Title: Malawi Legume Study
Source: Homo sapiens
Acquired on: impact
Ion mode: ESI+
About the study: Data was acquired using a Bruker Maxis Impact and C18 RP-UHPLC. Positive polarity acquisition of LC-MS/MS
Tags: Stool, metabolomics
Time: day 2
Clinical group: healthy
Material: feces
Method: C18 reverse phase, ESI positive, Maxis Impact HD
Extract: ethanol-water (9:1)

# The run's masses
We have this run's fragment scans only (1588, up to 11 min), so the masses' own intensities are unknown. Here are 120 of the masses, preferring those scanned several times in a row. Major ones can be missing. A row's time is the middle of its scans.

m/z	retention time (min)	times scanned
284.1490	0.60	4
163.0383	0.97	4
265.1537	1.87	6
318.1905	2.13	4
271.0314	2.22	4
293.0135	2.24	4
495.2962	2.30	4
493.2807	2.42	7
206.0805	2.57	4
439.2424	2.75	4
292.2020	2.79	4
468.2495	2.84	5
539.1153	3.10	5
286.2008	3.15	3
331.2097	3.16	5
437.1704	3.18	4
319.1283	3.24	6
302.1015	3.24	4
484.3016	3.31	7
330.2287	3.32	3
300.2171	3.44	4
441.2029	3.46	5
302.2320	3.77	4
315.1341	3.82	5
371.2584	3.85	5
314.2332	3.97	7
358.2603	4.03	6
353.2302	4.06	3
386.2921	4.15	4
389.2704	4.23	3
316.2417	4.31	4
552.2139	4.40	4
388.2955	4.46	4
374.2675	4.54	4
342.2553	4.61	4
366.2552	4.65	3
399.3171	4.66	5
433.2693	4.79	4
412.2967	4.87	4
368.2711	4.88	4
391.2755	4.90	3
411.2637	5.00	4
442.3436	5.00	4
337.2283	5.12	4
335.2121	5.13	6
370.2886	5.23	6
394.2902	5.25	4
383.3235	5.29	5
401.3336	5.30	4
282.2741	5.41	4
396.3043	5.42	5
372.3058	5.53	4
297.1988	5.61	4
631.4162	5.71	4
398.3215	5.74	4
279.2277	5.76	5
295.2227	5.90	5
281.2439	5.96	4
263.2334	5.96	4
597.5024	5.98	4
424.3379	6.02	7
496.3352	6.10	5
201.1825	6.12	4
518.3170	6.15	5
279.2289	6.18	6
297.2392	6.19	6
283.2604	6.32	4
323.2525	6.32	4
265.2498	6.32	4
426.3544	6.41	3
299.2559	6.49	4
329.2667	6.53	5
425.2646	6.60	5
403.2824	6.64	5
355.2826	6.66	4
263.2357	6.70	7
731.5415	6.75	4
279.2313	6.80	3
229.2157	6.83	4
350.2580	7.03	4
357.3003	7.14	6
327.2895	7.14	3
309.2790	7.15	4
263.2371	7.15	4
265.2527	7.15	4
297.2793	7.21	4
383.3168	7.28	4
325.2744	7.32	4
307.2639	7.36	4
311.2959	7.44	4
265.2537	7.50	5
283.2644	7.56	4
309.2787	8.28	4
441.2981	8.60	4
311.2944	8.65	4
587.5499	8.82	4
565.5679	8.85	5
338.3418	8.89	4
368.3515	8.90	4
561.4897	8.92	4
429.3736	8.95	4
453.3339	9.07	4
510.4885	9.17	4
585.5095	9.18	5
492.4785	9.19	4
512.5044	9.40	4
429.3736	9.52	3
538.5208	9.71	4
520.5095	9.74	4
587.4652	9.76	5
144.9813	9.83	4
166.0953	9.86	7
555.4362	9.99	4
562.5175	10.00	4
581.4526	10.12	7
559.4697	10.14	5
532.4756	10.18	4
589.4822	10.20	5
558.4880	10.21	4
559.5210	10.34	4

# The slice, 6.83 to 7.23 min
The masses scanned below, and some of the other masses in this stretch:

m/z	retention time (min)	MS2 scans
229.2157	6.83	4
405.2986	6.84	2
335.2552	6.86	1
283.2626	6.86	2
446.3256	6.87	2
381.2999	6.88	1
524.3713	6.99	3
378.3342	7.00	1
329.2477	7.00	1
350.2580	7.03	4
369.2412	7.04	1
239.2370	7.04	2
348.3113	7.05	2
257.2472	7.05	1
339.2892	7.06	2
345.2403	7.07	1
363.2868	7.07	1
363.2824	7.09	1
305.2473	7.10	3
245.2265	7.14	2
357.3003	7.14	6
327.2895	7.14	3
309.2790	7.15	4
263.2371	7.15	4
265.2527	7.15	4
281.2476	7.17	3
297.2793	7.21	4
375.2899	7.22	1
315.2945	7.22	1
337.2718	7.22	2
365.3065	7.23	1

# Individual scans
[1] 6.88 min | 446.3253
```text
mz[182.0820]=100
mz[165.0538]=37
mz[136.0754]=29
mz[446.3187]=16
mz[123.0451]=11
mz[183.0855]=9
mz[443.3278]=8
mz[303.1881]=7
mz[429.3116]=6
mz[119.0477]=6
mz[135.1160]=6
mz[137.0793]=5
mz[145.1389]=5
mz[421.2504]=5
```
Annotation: The ion is C27H44NO4+. A better scan would help confirm this.

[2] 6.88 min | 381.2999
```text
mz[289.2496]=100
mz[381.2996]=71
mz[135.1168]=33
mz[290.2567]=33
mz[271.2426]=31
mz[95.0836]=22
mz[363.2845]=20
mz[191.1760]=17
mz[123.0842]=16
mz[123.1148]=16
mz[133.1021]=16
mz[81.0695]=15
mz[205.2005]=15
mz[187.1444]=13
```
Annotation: The ion is C23H41O4+. A better scan would help confirm this. Some main peaks are unassigned, so the spectrum may be mixed.

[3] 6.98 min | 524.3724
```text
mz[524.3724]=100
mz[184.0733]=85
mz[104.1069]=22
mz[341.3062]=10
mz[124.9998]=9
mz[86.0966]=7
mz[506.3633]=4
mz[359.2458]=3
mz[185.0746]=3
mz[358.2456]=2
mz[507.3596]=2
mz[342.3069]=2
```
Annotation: Lipid: LPC 18:0 (C26H54NO7P, [M+H]+).
Peaks:
- 86.0966 C5H12N+
- 104.1069 C5H14NO+
- 124.9998 C2H6O4P+
- 184.0733 C5H15NO4P+
- 341.3062 C24H39N+•
- 524.3724 C26H55NO7P+ (precursor)

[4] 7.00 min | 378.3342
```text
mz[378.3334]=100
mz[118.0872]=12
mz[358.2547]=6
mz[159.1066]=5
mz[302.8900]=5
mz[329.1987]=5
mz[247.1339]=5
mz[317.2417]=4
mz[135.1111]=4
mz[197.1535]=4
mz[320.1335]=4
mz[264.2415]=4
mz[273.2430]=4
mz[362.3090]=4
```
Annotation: The ion is C22H45NNaO2+. Another ion of the same compound would help confirm this.

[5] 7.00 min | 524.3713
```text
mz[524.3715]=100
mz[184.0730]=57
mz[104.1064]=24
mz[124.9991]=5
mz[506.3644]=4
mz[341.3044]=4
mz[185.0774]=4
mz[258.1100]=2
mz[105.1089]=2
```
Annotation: LPC 18:0, C26H54NO7P, [M+H]+; lysophosphatidylcholine by its class-specific fragments.
Peaks:
- 104.1064 C5H14NO+
- 124.9991 C2H6O4P+
- 184.0730 C5H15NO4P+
- 341.3044 C21H41O3+
- 524.3715 C26H55NO7P+ (precursor)

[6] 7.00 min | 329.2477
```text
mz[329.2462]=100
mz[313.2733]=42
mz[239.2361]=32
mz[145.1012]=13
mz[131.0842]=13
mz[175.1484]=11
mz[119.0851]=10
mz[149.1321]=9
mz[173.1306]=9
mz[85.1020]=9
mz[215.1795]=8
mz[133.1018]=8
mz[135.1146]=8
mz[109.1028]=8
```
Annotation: The ion is C22H33O2+.

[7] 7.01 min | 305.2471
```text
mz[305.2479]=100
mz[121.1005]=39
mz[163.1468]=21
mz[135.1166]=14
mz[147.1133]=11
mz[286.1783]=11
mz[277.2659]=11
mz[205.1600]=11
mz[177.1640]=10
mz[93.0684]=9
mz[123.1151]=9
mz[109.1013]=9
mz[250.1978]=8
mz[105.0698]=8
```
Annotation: The ion is C20H33O2+. Estimated probability 1.00.
Peaks:
- 105.0698 C8H9+
- 109.1013 C8H13+
- 121.1005 C9H13+
- 135.1166 C10H15+
- 163.1468 C12H19+
- 177.1640 C13H21+
- 305.2479 C20H33O2+ (precursor)

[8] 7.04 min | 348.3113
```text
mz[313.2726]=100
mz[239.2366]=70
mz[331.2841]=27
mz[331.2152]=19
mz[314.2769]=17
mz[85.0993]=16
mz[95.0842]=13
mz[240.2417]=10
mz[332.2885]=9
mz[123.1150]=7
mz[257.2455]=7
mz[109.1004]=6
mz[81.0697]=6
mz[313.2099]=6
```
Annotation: [M+NH4]+ of C19H38O4. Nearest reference: MG 16:0; the fit is partial. The spectrum gives chain length, not branching or attachment site. Compound class: monoacylglycerol.
Peaks:
- 81.0697 C6H9+
- 95.0842 C7H11+
- 109.1004 C8H13+
- 239.2366 C16H31O+
- 257.2455 C16H33O2+ (loss of C3H9NO2)
- 313.2726 C19H37O3+ (loss of H2O + NH3)
- 331.2841 C19H39O4+ (loss of NH3)

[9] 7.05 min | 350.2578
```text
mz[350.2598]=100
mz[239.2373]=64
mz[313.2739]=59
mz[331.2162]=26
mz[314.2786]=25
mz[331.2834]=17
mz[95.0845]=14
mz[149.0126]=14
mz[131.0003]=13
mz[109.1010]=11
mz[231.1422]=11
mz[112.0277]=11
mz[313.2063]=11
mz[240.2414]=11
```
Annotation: By mass alone: 109.1010 C8H13+, 95.0845 C7H11+.

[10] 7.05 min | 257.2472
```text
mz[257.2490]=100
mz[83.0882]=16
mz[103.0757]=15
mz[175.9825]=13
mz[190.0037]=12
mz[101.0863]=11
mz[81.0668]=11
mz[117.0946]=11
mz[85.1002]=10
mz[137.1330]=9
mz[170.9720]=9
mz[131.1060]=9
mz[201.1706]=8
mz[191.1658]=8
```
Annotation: By mass alone: 103.0757 C5H11O2+, 85.1002 C6H13+.

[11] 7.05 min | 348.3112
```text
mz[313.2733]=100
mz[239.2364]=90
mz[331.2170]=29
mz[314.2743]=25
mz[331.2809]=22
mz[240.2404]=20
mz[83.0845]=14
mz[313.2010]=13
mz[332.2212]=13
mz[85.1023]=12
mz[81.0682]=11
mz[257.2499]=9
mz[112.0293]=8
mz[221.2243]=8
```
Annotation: Tentatively the lipid MG 16:0 (C19H38O4, [M+NH4]+). A better scan would help confirm this. Estimated probability 0.52.
Peaks:
- 83.0845 C6H11+
- 221.2243 C16H29+
- 239.2364 C16H31O+
- 313.2733 C19H37O3+ (loss of H2O + NH3)

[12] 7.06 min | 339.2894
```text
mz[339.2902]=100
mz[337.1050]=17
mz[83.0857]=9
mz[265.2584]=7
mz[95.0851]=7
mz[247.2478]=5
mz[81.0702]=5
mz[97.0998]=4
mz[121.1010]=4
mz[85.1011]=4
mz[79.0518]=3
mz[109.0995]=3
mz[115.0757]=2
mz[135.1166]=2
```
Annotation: The ion is C21H39O3+.

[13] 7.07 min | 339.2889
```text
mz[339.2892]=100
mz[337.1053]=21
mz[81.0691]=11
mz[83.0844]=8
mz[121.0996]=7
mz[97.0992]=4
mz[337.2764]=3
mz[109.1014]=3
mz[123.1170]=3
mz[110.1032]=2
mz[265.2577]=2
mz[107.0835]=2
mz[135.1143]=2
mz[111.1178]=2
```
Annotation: The ion is C21H39O3+. A better scan would help confirm this.

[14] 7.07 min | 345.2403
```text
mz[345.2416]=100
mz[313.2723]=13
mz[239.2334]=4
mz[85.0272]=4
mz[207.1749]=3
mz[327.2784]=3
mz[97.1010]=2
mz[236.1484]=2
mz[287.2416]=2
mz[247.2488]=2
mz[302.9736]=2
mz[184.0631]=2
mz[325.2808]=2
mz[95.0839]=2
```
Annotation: By mass alone: 97.1010 C7H13+.

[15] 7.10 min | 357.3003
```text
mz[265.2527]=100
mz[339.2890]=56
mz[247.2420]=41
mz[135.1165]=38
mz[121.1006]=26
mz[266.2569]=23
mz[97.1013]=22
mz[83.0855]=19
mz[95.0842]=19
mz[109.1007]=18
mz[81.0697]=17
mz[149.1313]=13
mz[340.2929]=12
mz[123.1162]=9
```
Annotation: Lipid MG 18:1 (C21H40O4, [M+H]+), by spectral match. Belongs to monoacylglycerol.
Peaks:
- 81.0697 C6H9+
- 83.0855 C6H11+
- 95.0842 C7H11+
- 97.1013 C7H13+
- 109.1007 C8H13+
- 121.1006 C9H13+
- 123.1162 C9H15+
- 135.1165 C10H15+
- 149.1313 C11H17+
- 247.2420 C18H31+
- 265.2527 C18H33O+ (loss of C3H8O3)
- 339.2890 C21H39O3+ (loss of H2O)

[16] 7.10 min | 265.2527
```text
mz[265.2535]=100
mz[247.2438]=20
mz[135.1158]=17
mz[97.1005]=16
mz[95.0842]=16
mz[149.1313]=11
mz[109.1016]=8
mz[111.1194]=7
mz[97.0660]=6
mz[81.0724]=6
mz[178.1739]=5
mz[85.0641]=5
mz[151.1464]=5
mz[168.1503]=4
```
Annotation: By mass alone: 149.1313 C11H17+, 135.1158 C10H15+, 109.1016 C8H13+, 97.1005 C7H13+.

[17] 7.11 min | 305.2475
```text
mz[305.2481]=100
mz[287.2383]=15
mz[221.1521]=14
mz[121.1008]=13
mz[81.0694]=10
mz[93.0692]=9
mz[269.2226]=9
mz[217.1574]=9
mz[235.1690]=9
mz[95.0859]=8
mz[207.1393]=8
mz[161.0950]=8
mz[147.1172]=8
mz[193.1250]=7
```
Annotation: The ion is C20H33O2+. Estimated probability 1.00.
Peaks:
- 81.0694 C6H9+
- 93.0692 C7H9+
- 95.0859 C7H11+
- 121.1008 C9H13+
- 147.1172 C11H15+
- 161.0950 C11H13O+
- 217.1574 C15H21O+ (loss of C5H12O)
- 221.1521 C14H21O2+ (loss of C6H12)
- 235.1690 C15H23O2+ (loss of C5H10)
- 305.2481 C20H33O2+ (precursor)

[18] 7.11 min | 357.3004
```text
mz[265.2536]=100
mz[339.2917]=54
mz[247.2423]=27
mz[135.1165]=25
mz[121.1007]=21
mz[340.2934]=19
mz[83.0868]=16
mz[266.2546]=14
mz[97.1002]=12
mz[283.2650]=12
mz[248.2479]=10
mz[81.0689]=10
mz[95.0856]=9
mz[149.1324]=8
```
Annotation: The ion is C21H41O4+.

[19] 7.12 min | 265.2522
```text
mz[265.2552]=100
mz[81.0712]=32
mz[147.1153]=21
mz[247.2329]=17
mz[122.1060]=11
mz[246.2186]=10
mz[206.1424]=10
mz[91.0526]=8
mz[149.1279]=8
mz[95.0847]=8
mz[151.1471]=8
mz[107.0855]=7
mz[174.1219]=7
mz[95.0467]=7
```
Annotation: By mass alone: 151.1471 C11H19+, 107.0855 C8H11+, 95.0847 C7H11+.

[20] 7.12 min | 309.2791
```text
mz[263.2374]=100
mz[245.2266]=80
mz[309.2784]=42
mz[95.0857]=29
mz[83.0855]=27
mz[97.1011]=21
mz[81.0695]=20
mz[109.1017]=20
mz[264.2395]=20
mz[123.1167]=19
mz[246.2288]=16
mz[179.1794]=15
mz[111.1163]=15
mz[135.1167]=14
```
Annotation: The ion is C20H37O2+. Estimated probability 1.00. Class: Fatty Acyls.
Peaks:
- 81.0695 C6H9+
- 83.0855 C6H11+
- 95.0857 C7H11+
- 97.1011 C7H13+
- 109.1017 C8H13+
- 111.1163 C8H15+
- 123.1167 C9H15+
- 135.1167 C10H15+
- 179.1794 C13H23+
- 245.2266 C18H29+
- 263.2374 C18H31O+ (loss of C2H6O)
- 309.2784 C20H37O2+ (precursor)

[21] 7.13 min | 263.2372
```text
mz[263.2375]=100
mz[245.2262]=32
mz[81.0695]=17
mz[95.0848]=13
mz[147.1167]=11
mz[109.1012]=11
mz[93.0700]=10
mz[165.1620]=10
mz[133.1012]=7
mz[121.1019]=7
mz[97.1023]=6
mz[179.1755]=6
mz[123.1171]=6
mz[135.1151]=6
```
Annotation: Tentatively the lipid FA 18:2 (C18H32O2, [M+H-H2O]+). Estimated probability 0.67.
Peaks:
- 81.0695 C6H9+
- 93.0700 C7H9+
- 95.0848 C7H11+
- 109.1012 C8H13+
- 123.1171 C9H15+
- 133.1012 C10H13+
- 147.1167 C11H15+
- 245.2262 C18H29+ (loss of H2O)
- 263.2375 C18H31O+ (precursor)

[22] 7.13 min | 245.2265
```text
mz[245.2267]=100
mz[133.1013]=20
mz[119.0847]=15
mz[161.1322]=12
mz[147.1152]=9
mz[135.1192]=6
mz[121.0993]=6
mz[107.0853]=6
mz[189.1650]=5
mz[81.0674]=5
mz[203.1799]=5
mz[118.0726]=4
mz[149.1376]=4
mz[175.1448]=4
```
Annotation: Appears at about the same time as scan 21, and together they fit one molecule, C18H32O2, as [M+H-H2O]+ there and [M+H-2H2O]+ here. That would make the ion C18H29+.

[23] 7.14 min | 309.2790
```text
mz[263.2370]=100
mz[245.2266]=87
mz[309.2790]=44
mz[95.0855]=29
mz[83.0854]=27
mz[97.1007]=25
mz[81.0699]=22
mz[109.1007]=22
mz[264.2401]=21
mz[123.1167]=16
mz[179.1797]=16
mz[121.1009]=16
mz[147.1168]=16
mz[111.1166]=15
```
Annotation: The ion is C20H37O2+. Estimated probability 1.00. Class: Fatty Acyls.
Peaks:
- 81.0699 C6H9+
- 83.0854 C6H11+
- 95.0855 C7H11+
- 97.1007 C7H13+
- 109.1007 C8H13+
- 111.1166 C8H15+
- 121.1009 C9H13+
- 123.1167 C9H15+
- 147.1168 C11H15+
- 179.1797 C13H23+
- 245.2266 C18H29+
- 263.2370 C18H31O+ (loss of C2H6O)
- 309.2790 C20H37O2+ (precursor)

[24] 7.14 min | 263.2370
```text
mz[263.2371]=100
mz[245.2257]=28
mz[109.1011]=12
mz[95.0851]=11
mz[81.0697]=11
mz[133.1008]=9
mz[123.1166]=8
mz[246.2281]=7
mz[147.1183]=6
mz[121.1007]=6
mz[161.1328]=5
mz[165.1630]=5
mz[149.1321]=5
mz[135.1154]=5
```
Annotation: The ion is C18H31O+. Estimated probability 1.00. Class: Fatty Acyls.
Peaks:
- 81.0697 C6H9+
- 95.0851 C7H11+
- 109.1011 C8H13+
- 121.1007 C9H13+
- 123.1166 C9H15+
- 133.1008 C10H13+
- 135.1154 C10H15+
- 149.1321 C11H17+
- 161.1328 C12H17+
- 165.1630 C12H21+ (loss of C6H10O)
- 245.2257 C18H29+ (loss of H2O)
- 263.2371 C18H31O+ (precursor)

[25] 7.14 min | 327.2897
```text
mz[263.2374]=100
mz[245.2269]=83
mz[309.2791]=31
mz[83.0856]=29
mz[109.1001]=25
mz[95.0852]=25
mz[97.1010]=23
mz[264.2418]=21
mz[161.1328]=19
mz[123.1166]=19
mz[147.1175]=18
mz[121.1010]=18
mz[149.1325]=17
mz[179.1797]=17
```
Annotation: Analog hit: FA 18:2 ethyl ester | [M+H]+ | delta +18.0106 | +H2O. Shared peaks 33, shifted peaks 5. That gives C20H39O3+. Reads as water added: a hydrated form, or a less dehydrated ion of the same compound. The link is tentative.
Peaks:
- 83.0856 C6H11+
- 95.0852 C7H11+
- 97.1010 C7H13+
- 109.1001 C8H13+
- 121.1010 C9H13+
- 123.1166 C9H15+
- 149.1325 C11H17+
- 161.1328 C12H17+
- 179.1797 C13H23+
- 245.2269 C18H29+
- 263.2374 C18H31O+
- 309.2791 C20H37O2+ (loss of H2O)

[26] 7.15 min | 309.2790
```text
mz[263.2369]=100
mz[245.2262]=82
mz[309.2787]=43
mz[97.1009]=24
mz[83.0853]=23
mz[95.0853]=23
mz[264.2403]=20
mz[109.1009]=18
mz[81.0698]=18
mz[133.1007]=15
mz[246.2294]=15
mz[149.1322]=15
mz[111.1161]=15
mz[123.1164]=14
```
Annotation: The ion is C20H37O2+. Estimated probability 1.00. Class: Fatty Acyls.
Peaks:
- 81.0698 C6H9+
- 83.0853 C6H11+
- 95.0853 C7H11+
- 97.1009 C7H13+
- 109.1009 C8H13+
- 111.1161 C8H15+
- 123.1164 C9H15+
- 133.1007 C10H13+
- 149.1322 C11H17+
- 245.2262 C18H29+
- 263.2369 C18H31O+ (loss of C2H6O)
- 309.2787 C20H37O2+ (precursor)

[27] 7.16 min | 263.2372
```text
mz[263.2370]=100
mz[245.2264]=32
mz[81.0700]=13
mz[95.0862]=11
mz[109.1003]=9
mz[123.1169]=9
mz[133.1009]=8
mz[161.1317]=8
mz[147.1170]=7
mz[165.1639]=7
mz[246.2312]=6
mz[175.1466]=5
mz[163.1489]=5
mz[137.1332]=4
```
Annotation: The ion is C18H31O+. Estimated probability 1.00. Class: Fatty Acyls.
Peaks:
- 81.0700 C6H9+
- 95.0862 C7H11+
- 109.1003 C8H13+
- 123.1169 C9H15+
- 133.1009 C10H13+
- 147.1170 C11H15+
- 161.1317 C12H17+
- 165.1639 C12H21+ (loss of C6H10O)
- 175.1466 C13H19+ (loss of C5H12O)
- 245.2264 C18H29+ (loss of H2O)
- 263.2370 C18H31O+ (precursor)

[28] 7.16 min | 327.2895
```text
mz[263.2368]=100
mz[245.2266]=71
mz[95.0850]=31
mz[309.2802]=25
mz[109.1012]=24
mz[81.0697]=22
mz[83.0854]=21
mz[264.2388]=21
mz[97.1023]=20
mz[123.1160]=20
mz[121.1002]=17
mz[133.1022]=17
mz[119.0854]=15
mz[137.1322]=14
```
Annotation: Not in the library, but it fragments like FA 18:2 ethyl ester offset by +18.0106 = +H2O. (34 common, 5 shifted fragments) Ion formula C20H39O3+. Suggests water added: a hydrated form, or a less dehydrated ion of the same compound. The link is tentative.
Peaks:
- 81.0697 C6H9+
- 83.0854 C6H11+
- 95.0850 C7H11+
- 109.1012 C8H13+
- 119.0854 C9H11+
- 121.1002 C9H13+
- 123.1160 C9H15+
- 137.1322 C10H17+
- 245.2266 C18H29+
- 263.2368 C18H31O+

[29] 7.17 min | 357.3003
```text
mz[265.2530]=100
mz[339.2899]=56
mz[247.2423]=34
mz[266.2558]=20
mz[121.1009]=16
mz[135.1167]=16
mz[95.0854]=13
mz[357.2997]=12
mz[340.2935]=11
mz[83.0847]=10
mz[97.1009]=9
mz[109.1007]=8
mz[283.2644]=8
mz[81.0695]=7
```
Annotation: C21H40O4, seen as [M+H]+: MG 18:1. (monoacylglycerol).
Peaks:
- 81.0695 C6H9+
- 83.0847 C6H11+
- 95.0854 C7H11+
- 97.1009 C7H13+
- 109.1007 C8H13+
- 121.1009 C9H13+
- 135.1167 C10H15+
- 247.2423 C18H31+
- 265.2530 C18H33O+ (loss of C3H8O3)
- 339.2899 C21H39O3+ (loss of H2O)
- 357.2997 C21H41O4+ (precursor)

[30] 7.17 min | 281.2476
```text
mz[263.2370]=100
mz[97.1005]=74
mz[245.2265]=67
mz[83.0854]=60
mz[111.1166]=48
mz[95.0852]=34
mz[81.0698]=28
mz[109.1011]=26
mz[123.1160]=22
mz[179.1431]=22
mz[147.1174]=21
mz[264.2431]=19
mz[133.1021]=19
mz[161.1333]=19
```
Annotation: Appears at about the same time as scan 21, and the two masses fit one molecule, C18H32O2, as [M+H-H2O]+ there and [M+H]+ here. That would make the ion C18H33O2+.
Peaks:
- 81.0698 C6H9+
- 83.0854 C6H11+
- 95.0852 C7H11+
- 97.1005 C7H13+
- 109.1011 C8H13+
- 111.1166 C8H15+
- 123.1160 C9H15+
- 147.1174 C11H15+
- 179.1431 C12H19O+
- 245.2265 C18H29+ (loss of 2 H2O)
- 263.2370 C18H31O+ (loss of H2O)

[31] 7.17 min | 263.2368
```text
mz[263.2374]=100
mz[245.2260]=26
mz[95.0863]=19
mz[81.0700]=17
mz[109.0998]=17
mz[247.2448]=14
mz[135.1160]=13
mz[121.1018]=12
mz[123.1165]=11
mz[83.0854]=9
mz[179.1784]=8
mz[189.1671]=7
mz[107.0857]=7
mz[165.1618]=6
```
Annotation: The ion is C18H31O+. Estimated probability 1.00. Class: Fatty Acyls.
Peaks:
- 81.0700 C6H9+
- 83.0854 C6H11+
- 107.0857 C8H11+
- 109.0998 C8H13+
- 121.1018 C9H13+
- 123.1165 C9H15+
- 135.1160 C10H15+
- 179.1784 C13H23+ (loss of C5H8O)
- 245.2260 C18H29+ (loss of H2O)
- 263.2374 C18H31O+ (precursor)

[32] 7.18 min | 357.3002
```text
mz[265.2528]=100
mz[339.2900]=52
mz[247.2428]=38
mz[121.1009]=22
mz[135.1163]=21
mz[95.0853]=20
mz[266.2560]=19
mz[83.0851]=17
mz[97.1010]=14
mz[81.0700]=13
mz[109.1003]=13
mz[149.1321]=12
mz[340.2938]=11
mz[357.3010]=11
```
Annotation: C21H40O4, seen as [M+H]+: MG 18:1. Compound class: monoacylglycerol.
Peaks:
- 81.0700 C6H9+
- 83.0851 C6H11+
- 95.0853 C7H11+
- 97.1010 C7H13+
- 109.1003 C8H13+
- 121.1009 C9H13+
- 135.1163 C10H15+
- 149.1321 C11H17+
- 247.2428 C18H31+
- 265.2528 C18H33O+ (loss of C3H8O3)
- 339.2900 C21H39O3+ (loss of H2O)
- 357.3010 C21H41O4+ (precursor)

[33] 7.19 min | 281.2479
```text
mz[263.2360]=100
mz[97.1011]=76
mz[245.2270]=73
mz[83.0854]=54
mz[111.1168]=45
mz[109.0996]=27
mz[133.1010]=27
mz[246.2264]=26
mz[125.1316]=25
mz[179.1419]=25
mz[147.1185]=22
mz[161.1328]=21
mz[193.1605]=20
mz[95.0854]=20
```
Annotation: Elutes with scan 21, and the two masses fit one molecule, C18H32O2, as [M+H-H2O]+ there and [M+H]+ here. That would make the ion C18H33O2+.
Peaks:
- 83.0854 C6H11+
- 95.0854 C7H11+
- 97.1011 C7H13+
- 111.1168 C8H15+
- 125.1316 C9H17+
- 133.1010 C10H13+
- 179.1419 C12H19O+
- 245.2270 C18H29+ (loss of 2 H2O)
- 263.2360 C18H31O+ (loss of H2O)

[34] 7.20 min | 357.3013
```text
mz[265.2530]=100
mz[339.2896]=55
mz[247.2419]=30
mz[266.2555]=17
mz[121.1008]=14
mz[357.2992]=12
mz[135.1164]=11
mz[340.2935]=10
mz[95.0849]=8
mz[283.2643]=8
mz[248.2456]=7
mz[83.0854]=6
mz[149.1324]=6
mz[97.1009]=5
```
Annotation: [M+H]+ of MG 18:1, C21H40O4; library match, given at the level the spectrum supports. The chain is known only by its carbons and double bonds. Compound class: monoacylglycerol.
Peaks:
- 83.0854 C6H11+
- 95.0849 C7H11+
- 97.1009 C7H13+
- 121.1008 C9H13+
- 135.1164 C10H15+
- 149.1324 C11H17+
- 247.2419 C18H31+
- 265.2530 C18H33O+ (loss of C3H8O3)
- 339.2896 C21H39O3+ (loss of H2O)
- 357.2992 C21H41O4+ (precursor)

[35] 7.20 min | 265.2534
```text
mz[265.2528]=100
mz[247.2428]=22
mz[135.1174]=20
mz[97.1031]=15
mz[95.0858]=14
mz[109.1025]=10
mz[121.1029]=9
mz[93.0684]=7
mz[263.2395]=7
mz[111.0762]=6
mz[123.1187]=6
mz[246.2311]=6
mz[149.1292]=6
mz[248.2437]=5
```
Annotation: The ion is C18H33O+. A better scan would help confirm this.

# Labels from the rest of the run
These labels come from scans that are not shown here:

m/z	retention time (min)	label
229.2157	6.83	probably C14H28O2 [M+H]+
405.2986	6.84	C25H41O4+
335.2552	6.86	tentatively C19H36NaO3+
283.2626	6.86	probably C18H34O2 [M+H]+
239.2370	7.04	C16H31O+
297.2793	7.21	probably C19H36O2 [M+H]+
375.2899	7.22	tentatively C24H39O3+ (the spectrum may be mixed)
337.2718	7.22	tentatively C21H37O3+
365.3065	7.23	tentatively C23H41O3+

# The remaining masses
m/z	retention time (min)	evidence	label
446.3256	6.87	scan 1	probably C27H44NO4+
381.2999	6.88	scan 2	probably C23H41O4+ (the spectrum may be mixed)
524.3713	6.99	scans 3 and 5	LPC 18:0, C26H54NO7P [M+H]+
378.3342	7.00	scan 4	probably C22H45NNaO2+
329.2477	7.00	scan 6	probably C22H33O2+
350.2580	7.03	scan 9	unknown
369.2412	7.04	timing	probably [M+K]+ of the molecule that gives 348.3113 (tentatively MG 16:0 or an isomer)
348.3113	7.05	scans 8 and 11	tentatively MG 16:0 or an isomer, C19H38O4 [M+NH4]+
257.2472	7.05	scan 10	unknown
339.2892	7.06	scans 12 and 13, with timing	probably [M+H-H2O]+ of the molecule that gives 357.3003 (putatively MG 18:1)
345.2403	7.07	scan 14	unknown
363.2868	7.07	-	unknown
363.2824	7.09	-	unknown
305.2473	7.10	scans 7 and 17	C20H33O2+
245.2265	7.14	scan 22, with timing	probably [M+H-2H2O]+ of the molecule that gives 263.2371 (tentatively FA 18:2)
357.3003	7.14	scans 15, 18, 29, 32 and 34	putatively MG 18:1, C21H40O4 [M+H]+
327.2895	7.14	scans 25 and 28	C20H39O3+
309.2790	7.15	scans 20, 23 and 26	C20H37O2+
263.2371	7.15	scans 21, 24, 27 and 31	tentatively FA 18:2, C18H32O2 [M+H-H2O]+
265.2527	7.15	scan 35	probably C18H33O+
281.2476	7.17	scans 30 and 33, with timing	probably [M+H]+ of the molecule that gives 263.2371 (tentatively FA 18:2)
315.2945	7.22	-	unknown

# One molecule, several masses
- At 7.05 min, 2 masses probably come from one molecule, tentatively MG 16:0 or an isomer (C19H38O4): 348.3113 [M+NH4]+ and 369.2412 [M+K]+.
- At 7.14 min, 2 masses probably come from one molecule, putatively MG 18:1 (C21H40O4): 357.3003 [M+H]+ and 339.2892 [M+H-H2O]+.
- At 7.15 min, 3 masses probably come from one molecule, tentatively FA 18:2 (C18H32O2): 263.2371 [M+H-H2O]+, 281.2476 [M+H]+ and 245.2265 [M+H-2H2O]+.